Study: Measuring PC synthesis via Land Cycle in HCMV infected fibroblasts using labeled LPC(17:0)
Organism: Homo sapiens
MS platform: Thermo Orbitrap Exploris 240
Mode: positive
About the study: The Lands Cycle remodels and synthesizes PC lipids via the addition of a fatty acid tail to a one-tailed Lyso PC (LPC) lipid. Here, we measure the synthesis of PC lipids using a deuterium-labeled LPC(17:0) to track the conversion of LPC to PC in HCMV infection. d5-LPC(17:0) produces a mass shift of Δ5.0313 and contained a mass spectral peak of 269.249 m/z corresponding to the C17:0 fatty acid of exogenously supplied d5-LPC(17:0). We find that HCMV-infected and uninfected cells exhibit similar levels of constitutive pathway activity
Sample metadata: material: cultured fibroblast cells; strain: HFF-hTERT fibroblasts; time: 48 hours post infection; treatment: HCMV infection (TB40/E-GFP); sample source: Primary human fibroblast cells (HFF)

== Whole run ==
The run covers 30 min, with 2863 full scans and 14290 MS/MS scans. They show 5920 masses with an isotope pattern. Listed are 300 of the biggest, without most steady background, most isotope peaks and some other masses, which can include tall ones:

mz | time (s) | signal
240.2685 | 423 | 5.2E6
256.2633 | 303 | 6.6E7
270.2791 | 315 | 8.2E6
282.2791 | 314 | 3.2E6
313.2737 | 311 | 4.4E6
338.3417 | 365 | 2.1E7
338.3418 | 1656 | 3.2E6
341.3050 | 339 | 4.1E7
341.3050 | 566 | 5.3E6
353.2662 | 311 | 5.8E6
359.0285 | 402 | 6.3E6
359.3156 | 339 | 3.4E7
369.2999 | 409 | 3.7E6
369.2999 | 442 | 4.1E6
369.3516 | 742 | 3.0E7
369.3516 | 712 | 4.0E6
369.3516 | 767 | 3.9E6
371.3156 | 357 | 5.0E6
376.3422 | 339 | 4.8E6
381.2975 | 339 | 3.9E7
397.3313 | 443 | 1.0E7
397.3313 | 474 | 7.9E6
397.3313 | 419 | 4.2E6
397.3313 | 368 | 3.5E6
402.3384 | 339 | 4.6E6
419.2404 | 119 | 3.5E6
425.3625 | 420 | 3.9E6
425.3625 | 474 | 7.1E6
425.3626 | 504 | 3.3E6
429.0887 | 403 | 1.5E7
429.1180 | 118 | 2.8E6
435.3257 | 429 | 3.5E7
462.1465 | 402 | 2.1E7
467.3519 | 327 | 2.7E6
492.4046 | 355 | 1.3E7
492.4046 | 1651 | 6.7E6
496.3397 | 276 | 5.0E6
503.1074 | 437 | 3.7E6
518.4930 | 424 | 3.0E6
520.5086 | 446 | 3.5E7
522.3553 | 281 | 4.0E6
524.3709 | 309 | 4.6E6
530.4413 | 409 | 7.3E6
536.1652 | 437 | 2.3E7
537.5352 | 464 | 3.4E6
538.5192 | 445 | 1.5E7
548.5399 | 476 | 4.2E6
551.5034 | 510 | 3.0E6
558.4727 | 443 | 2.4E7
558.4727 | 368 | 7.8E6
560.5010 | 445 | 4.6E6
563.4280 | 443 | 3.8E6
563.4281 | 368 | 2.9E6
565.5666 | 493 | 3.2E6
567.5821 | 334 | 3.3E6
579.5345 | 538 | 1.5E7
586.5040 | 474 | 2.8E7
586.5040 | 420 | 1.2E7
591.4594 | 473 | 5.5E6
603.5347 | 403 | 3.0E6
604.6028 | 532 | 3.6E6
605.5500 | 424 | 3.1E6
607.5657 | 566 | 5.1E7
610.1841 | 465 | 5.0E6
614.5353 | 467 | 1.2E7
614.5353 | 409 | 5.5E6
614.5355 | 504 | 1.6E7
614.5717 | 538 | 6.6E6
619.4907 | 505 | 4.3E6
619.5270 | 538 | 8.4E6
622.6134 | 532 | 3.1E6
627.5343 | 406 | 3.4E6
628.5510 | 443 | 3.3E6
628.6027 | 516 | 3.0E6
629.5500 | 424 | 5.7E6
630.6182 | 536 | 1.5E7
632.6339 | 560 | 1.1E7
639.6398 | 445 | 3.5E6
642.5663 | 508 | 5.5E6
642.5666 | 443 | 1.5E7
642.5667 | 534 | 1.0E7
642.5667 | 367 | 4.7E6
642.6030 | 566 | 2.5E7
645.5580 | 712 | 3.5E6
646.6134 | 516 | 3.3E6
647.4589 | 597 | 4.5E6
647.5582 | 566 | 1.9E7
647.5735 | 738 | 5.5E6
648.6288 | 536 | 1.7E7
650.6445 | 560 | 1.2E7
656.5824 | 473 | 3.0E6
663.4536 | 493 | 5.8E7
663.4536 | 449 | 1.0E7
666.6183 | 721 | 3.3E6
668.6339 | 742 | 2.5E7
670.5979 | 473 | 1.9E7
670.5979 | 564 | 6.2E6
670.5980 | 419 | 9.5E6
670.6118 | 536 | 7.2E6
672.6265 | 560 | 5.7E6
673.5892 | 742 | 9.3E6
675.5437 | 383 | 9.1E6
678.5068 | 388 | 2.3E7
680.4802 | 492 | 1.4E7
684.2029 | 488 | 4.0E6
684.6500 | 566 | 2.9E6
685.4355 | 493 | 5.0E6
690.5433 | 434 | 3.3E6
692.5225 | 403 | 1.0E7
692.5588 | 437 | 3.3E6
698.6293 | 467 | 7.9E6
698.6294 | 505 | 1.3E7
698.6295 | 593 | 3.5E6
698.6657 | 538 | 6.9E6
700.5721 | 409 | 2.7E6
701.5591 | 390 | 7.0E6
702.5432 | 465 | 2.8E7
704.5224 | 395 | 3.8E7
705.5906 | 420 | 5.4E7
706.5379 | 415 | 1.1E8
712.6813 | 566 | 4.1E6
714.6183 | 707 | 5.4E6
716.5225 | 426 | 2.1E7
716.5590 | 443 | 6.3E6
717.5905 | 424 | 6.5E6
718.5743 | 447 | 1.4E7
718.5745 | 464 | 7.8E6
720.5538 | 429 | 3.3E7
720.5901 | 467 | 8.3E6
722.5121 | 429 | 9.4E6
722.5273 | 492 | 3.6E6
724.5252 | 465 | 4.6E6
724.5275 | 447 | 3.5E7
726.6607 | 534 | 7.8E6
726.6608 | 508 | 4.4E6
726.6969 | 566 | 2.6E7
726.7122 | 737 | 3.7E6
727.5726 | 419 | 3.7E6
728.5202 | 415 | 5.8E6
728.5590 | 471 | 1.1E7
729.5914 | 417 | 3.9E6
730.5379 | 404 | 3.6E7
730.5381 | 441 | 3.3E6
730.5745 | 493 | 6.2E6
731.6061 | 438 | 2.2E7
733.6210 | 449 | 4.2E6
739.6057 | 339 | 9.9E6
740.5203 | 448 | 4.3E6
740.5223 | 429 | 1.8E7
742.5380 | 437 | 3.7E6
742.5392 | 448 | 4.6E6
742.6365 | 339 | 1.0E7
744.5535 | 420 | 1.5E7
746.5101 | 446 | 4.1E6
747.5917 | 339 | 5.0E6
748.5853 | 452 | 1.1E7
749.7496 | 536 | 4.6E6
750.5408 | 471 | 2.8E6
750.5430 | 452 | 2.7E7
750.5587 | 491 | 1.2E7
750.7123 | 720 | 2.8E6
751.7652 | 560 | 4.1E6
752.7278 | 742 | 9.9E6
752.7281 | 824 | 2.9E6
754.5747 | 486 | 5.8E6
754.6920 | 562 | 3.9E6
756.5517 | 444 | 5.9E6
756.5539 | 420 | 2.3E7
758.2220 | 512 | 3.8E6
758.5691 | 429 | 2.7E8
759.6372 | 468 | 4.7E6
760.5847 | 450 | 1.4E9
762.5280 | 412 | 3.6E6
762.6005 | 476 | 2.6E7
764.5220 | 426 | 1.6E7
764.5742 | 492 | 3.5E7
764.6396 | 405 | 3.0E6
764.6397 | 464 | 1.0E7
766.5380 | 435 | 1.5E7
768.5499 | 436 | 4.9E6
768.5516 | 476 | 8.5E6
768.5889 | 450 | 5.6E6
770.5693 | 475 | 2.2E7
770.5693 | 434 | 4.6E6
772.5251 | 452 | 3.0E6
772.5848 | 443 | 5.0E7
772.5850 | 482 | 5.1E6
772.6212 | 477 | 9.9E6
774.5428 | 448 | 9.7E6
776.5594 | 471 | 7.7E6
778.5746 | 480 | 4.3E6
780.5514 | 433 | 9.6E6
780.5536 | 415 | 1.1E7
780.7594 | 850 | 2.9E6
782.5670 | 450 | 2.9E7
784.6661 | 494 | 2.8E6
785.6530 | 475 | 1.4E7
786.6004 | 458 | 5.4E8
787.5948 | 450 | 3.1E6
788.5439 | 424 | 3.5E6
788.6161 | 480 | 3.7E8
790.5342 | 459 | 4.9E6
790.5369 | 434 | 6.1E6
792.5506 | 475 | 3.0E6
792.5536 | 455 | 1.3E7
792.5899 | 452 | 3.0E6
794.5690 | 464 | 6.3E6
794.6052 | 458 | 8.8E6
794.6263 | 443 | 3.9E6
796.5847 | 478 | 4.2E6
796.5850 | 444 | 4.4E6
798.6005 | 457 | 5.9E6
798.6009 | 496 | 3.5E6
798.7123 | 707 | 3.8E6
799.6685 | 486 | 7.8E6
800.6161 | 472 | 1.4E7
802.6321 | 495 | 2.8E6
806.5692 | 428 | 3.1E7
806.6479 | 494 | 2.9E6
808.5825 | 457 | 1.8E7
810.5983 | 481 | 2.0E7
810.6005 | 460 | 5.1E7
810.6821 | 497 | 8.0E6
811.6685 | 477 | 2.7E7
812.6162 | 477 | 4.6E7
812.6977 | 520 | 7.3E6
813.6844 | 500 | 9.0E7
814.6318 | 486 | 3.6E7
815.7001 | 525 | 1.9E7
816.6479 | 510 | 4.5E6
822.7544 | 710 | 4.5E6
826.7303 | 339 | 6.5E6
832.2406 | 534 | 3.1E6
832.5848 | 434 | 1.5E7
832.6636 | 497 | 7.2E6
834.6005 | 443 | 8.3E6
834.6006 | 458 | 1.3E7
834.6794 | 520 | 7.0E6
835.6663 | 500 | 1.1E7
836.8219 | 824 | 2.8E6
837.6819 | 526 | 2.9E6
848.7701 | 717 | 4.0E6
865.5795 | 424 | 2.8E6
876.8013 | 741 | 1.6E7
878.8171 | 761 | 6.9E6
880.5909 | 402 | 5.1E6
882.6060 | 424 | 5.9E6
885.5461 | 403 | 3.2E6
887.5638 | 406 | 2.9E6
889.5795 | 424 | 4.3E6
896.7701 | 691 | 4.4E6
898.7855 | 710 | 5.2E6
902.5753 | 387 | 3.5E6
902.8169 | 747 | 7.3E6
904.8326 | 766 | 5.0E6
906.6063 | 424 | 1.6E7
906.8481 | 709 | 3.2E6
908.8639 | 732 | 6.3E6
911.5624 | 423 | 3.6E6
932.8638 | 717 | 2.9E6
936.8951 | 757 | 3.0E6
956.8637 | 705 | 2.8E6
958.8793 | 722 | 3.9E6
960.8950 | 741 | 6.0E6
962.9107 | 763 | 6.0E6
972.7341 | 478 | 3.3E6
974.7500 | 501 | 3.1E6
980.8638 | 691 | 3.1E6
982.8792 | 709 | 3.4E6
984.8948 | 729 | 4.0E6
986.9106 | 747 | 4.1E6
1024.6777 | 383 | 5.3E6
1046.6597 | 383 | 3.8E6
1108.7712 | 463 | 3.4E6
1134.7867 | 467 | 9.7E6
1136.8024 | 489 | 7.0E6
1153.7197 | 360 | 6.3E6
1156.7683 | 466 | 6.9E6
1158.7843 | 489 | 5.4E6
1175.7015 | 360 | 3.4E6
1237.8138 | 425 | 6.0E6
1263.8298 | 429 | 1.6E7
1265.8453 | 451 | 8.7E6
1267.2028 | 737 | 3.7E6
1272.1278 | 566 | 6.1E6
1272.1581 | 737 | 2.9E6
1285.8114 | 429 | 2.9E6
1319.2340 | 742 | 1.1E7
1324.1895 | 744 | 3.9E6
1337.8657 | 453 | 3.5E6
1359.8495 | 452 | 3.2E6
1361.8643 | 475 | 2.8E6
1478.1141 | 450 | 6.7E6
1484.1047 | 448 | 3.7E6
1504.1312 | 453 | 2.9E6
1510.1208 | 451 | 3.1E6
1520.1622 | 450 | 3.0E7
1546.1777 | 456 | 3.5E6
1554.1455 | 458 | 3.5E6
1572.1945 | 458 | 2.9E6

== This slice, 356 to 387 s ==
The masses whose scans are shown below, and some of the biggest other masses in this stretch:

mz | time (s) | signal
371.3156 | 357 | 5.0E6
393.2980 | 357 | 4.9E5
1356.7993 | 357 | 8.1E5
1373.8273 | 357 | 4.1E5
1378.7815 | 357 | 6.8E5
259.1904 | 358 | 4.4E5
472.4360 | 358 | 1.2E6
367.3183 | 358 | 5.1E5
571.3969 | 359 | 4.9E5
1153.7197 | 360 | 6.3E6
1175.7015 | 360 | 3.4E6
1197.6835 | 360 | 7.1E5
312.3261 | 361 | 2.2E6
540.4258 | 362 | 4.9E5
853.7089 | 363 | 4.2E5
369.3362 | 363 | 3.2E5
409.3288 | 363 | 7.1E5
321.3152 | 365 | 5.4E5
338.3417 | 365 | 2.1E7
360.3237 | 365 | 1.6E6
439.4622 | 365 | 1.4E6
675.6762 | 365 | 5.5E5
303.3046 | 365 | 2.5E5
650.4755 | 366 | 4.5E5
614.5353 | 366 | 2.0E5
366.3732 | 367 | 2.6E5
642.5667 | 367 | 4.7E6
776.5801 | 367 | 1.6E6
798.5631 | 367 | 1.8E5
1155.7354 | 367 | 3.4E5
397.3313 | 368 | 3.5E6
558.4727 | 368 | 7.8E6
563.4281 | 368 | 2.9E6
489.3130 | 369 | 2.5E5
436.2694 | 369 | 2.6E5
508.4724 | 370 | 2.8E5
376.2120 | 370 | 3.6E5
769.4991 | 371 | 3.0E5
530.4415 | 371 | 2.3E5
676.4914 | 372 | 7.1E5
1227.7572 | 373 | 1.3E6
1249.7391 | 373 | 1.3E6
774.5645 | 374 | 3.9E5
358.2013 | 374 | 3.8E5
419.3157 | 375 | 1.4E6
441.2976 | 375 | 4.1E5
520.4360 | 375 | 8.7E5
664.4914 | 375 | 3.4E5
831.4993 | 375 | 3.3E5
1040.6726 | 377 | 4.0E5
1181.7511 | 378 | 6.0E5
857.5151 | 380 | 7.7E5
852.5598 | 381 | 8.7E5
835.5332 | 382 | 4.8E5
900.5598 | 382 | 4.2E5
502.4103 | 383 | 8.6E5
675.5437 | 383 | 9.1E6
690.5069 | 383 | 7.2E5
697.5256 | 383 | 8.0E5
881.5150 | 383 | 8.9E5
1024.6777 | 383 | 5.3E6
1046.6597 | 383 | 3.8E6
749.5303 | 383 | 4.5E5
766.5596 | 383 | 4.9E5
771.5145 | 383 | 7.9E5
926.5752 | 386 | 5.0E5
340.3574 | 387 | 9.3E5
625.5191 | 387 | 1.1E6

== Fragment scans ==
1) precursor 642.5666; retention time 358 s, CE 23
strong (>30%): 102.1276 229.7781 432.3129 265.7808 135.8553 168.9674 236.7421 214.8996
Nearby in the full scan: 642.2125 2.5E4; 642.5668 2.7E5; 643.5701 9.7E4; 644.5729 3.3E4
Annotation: Tentative composition C38H76NO6+. This scan alone may not settle the call. Much of the strong signal is not assigned to this ion.

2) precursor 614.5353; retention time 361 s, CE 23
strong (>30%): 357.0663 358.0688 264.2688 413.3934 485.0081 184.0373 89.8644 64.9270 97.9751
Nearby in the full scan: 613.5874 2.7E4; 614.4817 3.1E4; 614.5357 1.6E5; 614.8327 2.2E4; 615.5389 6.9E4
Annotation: Composition C36H72NO6+; not identified further. This scan alone may not settle the call. Much of the strong signal is not assigned to this ion.

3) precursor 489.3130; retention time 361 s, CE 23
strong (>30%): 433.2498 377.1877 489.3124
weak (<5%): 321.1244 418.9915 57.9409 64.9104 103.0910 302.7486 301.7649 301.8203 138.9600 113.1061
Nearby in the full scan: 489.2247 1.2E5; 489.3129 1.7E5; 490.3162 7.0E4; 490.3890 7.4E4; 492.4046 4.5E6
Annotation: C29H46O4P+; most likely C29H45O4P as [M+H]+. No structure assigned. (p = 0.89) The spectrum may be mixed.
Ranked candidates for C29H45O4P [M+H]+:
  bis(2,4-ditert-butylphenyl) methyl phosphate, COP(=O)(Oc1ccc(C(C)(C)C)cc1C(C)(C)C)Oc1ccc(C(C)(C)C)cc1C(C)(C)C, p=0.28
  none of these, p=0.72
Peak formulas, by exact mass:
  321.1244 = C17H22O4P+
  377.1877 = C21H30O4P+
  433.2498 = C25H38O4P+ loss of C4H8
  489.3124 = precursor

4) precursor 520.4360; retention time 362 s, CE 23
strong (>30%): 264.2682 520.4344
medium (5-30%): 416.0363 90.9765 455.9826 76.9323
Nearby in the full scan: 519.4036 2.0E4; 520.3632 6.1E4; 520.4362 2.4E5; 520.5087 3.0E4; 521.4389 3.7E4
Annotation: Tentative composition C32H58NO4+. This scan alone may not settle the call. (p = 0.72).
Ranked candidates for C32H57NO4 [M+H]+:
  CCCCCCCCCCCCCCC(O)C(O)C(CO)NC(=O)CCCCCCCc1ccccc1 (in silico), p=0.12
  none of these, p=0.88
Peak formulas, by exact mass:
  264.2682 = C18H34N+
  520.4344 = precursor

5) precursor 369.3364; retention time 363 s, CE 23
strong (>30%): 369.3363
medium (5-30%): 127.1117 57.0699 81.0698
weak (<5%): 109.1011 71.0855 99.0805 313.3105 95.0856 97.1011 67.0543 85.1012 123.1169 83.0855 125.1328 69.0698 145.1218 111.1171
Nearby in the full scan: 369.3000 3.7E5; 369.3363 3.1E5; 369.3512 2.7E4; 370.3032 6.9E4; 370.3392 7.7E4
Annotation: Composition C23H45O3+; not identified further. (p = 0.99).
Peak formulas, by exact mass:
  57.0699 = C4H9+
  67.0543 = C5H7+
  69.0698 = C5H9+
  71.0855 = C5H11+
  81.0698 = C6H9+
  83.0855 = C6H11+
  85.1012 = C6H13+
  95.0856 = C7H11+
  97.1011 = C7H13+
  99.0805 = C6H11O+
  109.1011 = C8H13+
  123.1169 = C9H15+
  125.1328 = C9H17+
  127.1117 = C8H15O+
  313.3105 = C20H41O2+ loss of C3H4O
  369.3363 = precursor

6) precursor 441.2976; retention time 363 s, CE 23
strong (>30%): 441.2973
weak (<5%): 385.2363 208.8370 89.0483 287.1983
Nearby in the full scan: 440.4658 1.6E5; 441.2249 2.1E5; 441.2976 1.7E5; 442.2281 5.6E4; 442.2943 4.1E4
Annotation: Tentative composition C26H42NaO4+. The spectrum may be mixed.

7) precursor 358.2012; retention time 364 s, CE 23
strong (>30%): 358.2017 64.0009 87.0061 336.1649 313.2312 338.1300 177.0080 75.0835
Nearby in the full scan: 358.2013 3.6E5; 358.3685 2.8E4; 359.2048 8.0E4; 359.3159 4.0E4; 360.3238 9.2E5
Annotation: Composition C21H28NO4+; not identified further. This scan alone may not settle the call.

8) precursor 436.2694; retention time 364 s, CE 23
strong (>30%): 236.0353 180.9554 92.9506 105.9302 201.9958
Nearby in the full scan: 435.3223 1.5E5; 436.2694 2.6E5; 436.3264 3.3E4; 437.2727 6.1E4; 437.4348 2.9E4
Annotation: Tentative composition C24H38NO6+. Much of the strong signal is not assigned to this ion.

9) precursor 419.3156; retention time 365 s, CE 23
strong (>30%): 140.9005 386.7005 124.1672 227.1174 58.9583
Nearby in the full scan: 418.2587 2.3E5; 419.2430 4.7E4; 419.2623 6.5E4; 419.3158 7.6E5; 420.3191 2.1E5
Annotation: Composition C26H43O4+; not identified further. This scan alone may not settle the call. Much of the strong signal is not assigned to this ion.

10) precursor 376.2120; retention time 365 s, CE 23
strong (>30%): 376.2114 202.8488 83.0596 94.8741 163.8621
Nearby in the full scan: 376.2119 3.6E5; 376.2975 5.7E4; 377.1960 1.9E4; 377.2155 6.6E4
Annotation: Tentative composition C21H30NO5+. This ion alone may not settle the call. Much of the strong signal is not assigned to this ion.

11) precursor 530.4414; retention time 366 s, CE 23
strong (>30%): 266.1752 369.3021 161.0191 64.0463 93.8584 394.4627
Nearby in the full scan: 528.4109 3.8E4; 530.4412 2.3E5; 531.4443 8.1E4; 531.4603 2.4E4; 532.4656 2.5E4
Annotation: Tentative composition C30H60NO6+. This scan alone may not settle the call.

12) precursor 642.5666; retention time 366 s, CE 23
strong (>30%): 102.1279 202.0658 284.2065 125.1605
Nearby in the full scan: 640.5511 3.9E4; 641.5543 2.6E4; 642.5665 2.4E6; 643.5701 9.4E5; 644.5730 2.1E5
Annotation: Tentative composition C38H76NO6+.

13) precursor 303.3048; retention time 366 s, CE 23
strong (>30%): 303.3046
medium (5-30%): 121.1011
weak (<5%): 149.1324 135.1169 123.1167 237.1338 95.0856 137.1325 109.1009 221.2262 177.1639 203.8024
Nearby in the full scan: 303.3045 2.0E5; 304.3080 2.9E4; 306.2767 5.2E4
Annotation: Composition C22H39+; not identified further. May be an in-source fragment. (p = 0.99).
Peak formulas, by exact mass:
  95.0856 = C7H11+
  109.1009 = C8H13+
  121.1011 = C9H13+
  123.1167 = C9H15+
  135.1169 = C10H15+
  137.1325 = C10H17+
  149.1324 = C11H17+
  177.1639 = C13H21+
  221.2262 = C16H29+ loss of C6H10
  303.3046 = precursor

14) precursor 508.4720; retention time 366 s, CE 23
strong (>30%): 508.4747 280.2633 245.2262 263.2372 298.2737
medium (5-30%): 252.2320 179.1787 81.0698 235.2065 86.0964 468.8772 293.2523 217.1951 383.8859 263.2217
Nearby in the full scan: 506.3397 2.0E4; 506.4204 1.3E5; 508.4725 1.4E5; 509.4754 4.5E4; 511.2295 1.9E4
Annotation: Tentative composition C32H62NO3+. (p = 0.69).
Peak formulas, by exact mass:
  81.0698 = C6H9+
  86.0964 = C5H12N+
  179.1787 = C13H23+
  217.1951 = C16H25+
  235.2065 = C16H27O+
  245.2262 = C18H29+
  252.2320 = C16H30NO+
  263.2372 = C18H31O+
  280.2633 = C18H34NO+
  298.2737 = C18H36NO2+
  508.4747 = precursor

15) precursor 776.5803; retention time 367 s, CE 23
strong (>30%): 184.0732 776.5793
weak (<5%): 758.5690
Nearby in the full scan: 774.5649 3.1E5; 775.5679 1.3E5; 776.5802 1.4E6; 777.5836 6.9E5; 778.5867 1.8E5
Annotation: Likely the lipid PC 34:1;O (C42H82NO9P, [M+H]+). (p = 0.74).
Peak formulas, by exact mass:
  184.0732 = C5H15NO4P+
  776.5793 = precursor

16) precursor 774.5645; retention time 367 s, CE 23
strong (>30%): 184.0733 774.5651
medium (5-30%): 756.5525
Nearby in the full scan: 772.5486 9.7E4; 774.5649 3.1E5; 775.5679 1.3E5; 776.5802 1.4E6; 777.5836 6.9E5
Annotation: Likely the lipid PC 34:2;O (C42H80NO9P, [M+H]+). (p = 0.86).
Peak formulas, by exact mass:
  184.0733 = C5H15NO4P+
  756.5525 = C42H79NO8P+ loss of H2O
  774.5651 = precursor

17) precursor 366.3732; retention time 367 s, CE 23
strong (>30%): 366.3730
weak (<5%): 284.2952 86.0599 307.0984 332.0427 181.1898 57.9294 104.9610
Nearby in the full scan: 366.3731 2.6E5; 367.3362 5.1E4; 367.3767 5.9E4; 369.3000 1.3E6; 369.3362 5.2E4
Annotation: Tentative composition C24H48NO+.

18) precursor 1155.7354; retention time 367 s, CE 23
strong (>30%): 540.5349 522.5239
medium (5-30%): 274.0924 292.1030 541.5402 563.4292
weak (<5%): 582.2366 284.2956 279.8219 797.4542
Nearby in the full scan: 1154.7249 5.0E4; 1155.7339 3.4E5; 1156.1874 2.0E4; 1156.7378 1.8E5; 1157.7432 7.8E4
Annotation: Composition C57H107N2O21+; not identified further. Much of the strong signal is not assigned to this ion.

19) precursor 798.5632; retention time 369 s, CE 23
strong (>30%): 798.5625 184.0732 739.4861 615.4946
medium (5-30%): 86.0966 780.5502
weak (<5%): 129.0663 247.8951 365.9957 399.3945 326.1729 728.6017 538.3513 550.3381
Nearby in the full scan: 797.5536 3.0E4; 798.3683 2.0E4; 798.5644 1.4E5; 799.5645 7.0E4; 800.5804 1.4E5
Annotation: Elutes with scan 15, and together they fit one molecule, C42H82NO9P, as [M+H]+ there and [M+Na]+ here. The ion is then C42H82NNaO9P+.
Peak formulas, by exact mass:
  86.0966 = C5H12N+
  538.3513 = C26H53NO8P+
  615.4946 = C37H68NaO5+
  739.4861 = C39H73NaO9P+ loss of C3H9N
  780.5502 = C42H80NNaO8P+ loss of H2O
  798.5625 = precursor

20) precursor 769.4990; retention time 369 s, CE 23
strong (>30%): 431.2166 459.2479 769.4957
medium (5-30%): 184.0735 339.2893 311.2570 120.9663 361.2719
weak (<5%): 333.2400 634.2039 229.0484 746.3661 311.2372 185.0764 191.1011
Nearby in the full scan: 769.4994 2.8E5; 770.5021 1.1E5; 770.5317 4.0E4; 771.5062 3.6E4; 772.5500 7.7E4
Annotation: C40H75NaO10P+; most likely C40H75O10P as [M+Na]+. No structure assigned. (p = 0.91).
Peak formulas, by exact mass:
  311.2570 = C19H35O3+
  339.2893 = C21H39O3+
  361.2719 = C21H38NaO3+
  431.2166 = C19H37NaO7P+
  459.2479 = C21H41NaO7P+
  769.4957 = precursor

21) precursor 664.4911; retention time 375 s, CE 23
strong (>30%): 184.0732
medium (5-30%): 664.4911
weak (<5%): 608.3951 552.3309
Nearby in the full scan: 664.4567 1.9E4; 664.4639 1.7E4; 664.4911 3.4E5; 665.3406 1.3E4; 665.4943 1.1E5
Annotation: C35H71NO8P+; most likely C35H70NO8P as [M+H]+. No structure assigned. (p = 0.98). Likely class: Glycerophospholipids.
Peak formulas, by exact mass:
  184.0732 = C5H15NO4P+
  664.4911 = precursor

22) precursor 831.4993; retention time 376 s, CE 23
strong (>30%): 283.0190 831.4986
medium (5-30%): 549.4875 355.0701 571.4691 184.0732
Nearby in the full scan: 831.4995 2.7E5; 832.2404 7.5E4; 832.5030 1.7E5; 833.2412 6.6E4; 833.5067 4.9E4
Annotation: C41H77NaO13P+; most likely C41H77O13P as [M+Na]+. No structure assigned. (p = 0.98).
Peak formulas, by exact mass:
  283.0190 = C6H13NaO9P+
  549.4875 = C35H65O4+
  571.4691 = C35H64NaO4+
  831.4986 = precursor

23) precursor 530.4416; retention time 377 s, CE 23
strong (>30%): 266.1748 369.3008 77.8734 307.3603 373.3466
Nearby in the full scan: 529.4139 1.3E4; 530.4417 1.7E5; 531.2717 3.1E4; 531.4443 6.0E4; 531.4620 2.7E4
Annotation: Tentative composition C30H60NO6+. (p = 0.71).
Peak formulas, by exact mass:
  266.1748 = C15H24NO3+
  369.3008 = C22H41O4+

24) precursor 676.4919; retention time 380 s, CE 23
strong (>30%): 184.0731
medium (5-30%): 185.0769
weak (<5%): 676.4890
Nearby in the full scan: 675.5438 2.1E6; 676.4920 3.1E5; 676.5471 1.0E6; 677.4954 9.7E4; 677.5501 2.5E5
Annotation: Lipid PC 28:1 (C36H70NO8P, [M+H]+); chains and positions are not fixed. (p = 0.99).
Peak formulas, by exact mass:
  184.0731 = C5H15NO4P+
  676.4890 = precursor

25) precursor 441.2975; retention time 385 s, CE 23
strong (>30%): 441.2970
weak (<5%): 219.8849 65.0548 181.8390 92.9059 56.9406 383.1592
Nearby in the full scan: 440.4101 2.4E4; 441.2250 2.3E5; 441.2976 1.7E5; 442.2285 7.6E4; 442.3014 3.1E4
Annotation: Tentative composition C26H42NaO4+. This ion alone may not settle the call. The spectrum may be mixed.

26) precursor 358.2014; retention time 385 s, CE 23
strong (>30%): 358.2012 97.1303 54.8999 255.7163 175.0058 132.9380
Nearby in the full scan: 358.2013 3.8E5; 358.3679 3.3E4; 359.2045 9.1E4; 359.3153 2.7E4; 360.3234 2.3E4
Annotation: Tentative composition C21H28NO4+. This scan alone may not settle the call.

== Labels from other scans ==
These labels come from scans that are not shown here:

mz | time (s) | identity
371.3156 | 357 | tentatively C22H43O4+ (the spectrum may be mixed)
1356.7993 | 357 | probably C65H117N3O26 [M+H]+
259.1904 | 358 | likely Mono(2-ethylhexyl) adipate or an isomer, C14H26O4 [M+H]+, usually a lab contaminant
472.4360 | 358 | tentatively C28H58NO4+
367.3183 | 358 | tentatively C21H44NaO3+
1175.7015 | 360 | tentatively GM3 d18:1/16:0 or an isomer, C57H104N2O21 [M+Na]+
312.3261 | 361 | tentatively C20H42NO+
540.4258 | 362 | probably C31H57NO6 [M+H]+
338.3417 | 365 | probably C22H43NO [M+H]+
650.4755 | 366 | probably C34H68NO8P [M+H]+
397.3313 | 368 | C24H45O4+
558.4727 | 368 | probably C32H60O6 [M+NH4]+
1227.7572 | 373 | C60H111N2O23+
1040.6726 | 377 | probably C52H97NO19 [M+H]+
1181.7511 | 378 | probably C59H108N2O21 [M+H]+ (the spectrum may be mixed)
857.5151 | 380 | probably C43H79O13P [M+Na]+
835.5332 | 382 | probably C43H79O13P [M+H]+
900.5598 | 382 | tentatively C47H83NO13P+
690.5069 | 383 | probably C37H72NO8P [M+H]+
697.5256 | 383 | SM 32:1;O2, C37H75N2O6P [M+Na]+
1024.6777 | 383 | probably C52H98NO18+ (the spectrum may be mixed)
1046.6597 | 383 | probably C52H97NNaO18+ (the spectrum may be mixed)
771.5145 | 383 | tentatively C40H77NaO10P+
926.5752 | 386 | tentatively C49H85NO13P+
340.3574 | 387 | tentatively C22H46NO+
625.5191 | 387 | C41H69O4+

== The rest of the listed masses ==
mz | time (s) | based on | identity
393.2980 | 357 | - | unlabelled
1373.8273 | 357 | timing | probably [M+NH4]+ of the molecule that gives 1356.7993 (C65H117N3O26)
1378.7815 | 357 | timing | probably [M+Na]+ of the molecule that gives 1356.7993 (C65H117N3O26)
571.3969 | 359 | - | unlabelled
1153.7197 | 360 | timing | probably [M+H]+ of the molecule that gives 1175.7015 (tentatively GM3 d18:1/16:0 or an isomer)
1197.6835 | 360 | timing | probably [M+2Na-H]+ of the molecule that gives 1175.7015 (tentatively GM3 d18:1/16:0 or an isomer)
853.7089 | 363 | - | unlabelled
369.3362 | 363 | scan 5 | C23H45O3+
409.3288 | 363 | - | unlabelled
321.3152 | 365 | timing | probably [M+H-NH3]+ of the molecule that gives 338.3417 (C22H43NO)
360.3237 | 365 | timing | probably [M+Na]+ of the molecule that gives 338.3417 (C22H43NO)
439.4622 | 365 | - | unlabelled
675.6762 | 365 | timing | probably [2M+H]+ of the molecule that gives 338.3417 (C22H43NO)
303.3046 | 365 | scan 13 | C22H39+
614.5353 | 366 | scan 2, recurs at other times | probably C36H72NO6+ (the spectrum may be mixed) (perhaps background, or a peak's tail)
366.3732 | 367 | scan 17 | tentatively C24H48NO+
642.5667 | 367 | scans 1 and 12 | tentatively C38H76NO6+ (the spectrum may be mixed)
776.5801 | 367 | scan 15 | likely PC 34:1;O, C42H82NO9P [M+H]+
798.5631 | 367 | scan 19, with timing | probably [M+Na]+ of the molecule that gives 776.5801 (likely PC 34:1;O)
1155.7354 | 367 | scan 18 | probably C57H107N2O21+ (the spectrum may be mixed)
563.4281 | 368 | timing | probably [M+Na]+ of the molecule that gives 558.4727 (C32H60O6)
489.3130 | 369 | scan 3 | probably C29H45O4P [M+H]+ (the spectrum may be mixed)
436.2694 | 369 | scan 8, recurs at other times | tentatively C24H38NO6+ (the spectrum may be mixed) (perhaps background, or a peak's tail)
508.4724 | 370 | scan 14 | tentatively C32H62NO3+
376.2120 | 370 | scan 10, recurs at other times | tentatively C21H30NO5+ (the spectrum may be mixed) (perhaps background, or a peak's tail)
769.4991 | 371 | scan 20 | probably C40H75O10P [M+Na]+
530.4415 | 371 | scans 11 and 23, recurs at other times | tentatively C30H60NO6+ (perhaps background, or a peak's tail)
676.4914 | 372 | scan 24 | PC 28:1, C36H70NO8P [M+H]+
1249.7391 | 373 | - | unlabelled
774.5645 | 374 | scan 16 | likely PC 34:2;O, C42H80NO9P [M+H]+
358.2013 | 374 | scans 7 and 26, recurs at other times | probably C21H28NO4+ (perhaps background, or a peak's tail)
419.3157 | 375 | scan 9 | probably C26H43O4+ (the spectrum may be mixed)
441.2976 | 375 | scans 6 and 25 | tentatively C26H42NaO4+ (the spectrum may be mixed)
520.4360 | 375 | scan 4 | tentatively C32H58NO4+
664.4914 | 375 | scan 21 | probably C35H70NO8P [M+H]+
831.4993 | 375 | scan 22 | probably C41H77O13P [M+Na]+
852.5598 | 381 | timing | probably [M+NH4]+ of the molecule that gives 857.5151 (C43H79O13P)
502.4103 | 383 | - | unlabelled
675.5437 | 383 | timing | probably [M+H]+ of the molecule that gives 697.5256 (SM 32:1;O2)
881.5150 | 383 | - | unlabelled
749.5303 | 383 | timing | probably [M+H]+ of the molecule that gives 771.5145 (tentatively C40H77O10P)
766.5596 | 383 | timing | probably [M+NH4]+ of the molecule that gives 771.5145 (tentatively C40H77O10P)

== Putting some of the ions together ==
- At 357 s, 3 masses probably come from one molecule, C65H117N3O26: 1356.7993 [M+H]+, 1378.7815 [M+Na]+ and 1373.8273 [M+NH4]+.
- At 360 s, 3 masses probably come from one molecule, tentatively GM3 d18:1/16:0 or an isomer (C57H104N2O21): 1175.7015 [M+Na]+, 1153.7197 [M+H]+ and 1197.6835 [M+2Na-H]+.
- At 365 s, 4 masses probably come from one molecule, C22H43NO: 338.3417 [M+H]+, 360.3237 [M+Na]+, 675.6762 [2M+H]+ and 321.3152 [M+H-NH3]+.
- At 367 s, 2 masses probably come from one molecule, likely PC 34:1;O (C42H82NO9P): 776.5801 [M+H]+ and 798.5631 [M+Na]+.
- At 368 s, 2 masses probably come from one molecule, C32H60O6: 558.4727 [M+NH4]+ and 563.4281 [M+Na]+.
- At 380 s, 2 masses probably come from one molecule, C43H79O13P: 857.5151 [M+Na]+ and 852.5598 [M+NH4]+.
- At 383 s, 2 masses probably come from one molecule, SM 32:1;O2 (C37H75N2O6P): 697.5256 [M+Na]+ and 675.5437 [M+H]+.
- At 383 s, 3 masses probably come from one molecule, C40H77O10P: 771.5145 [M+Na]+, 749.5303 [M+H]+ and 766.5596 [M+NH4]+.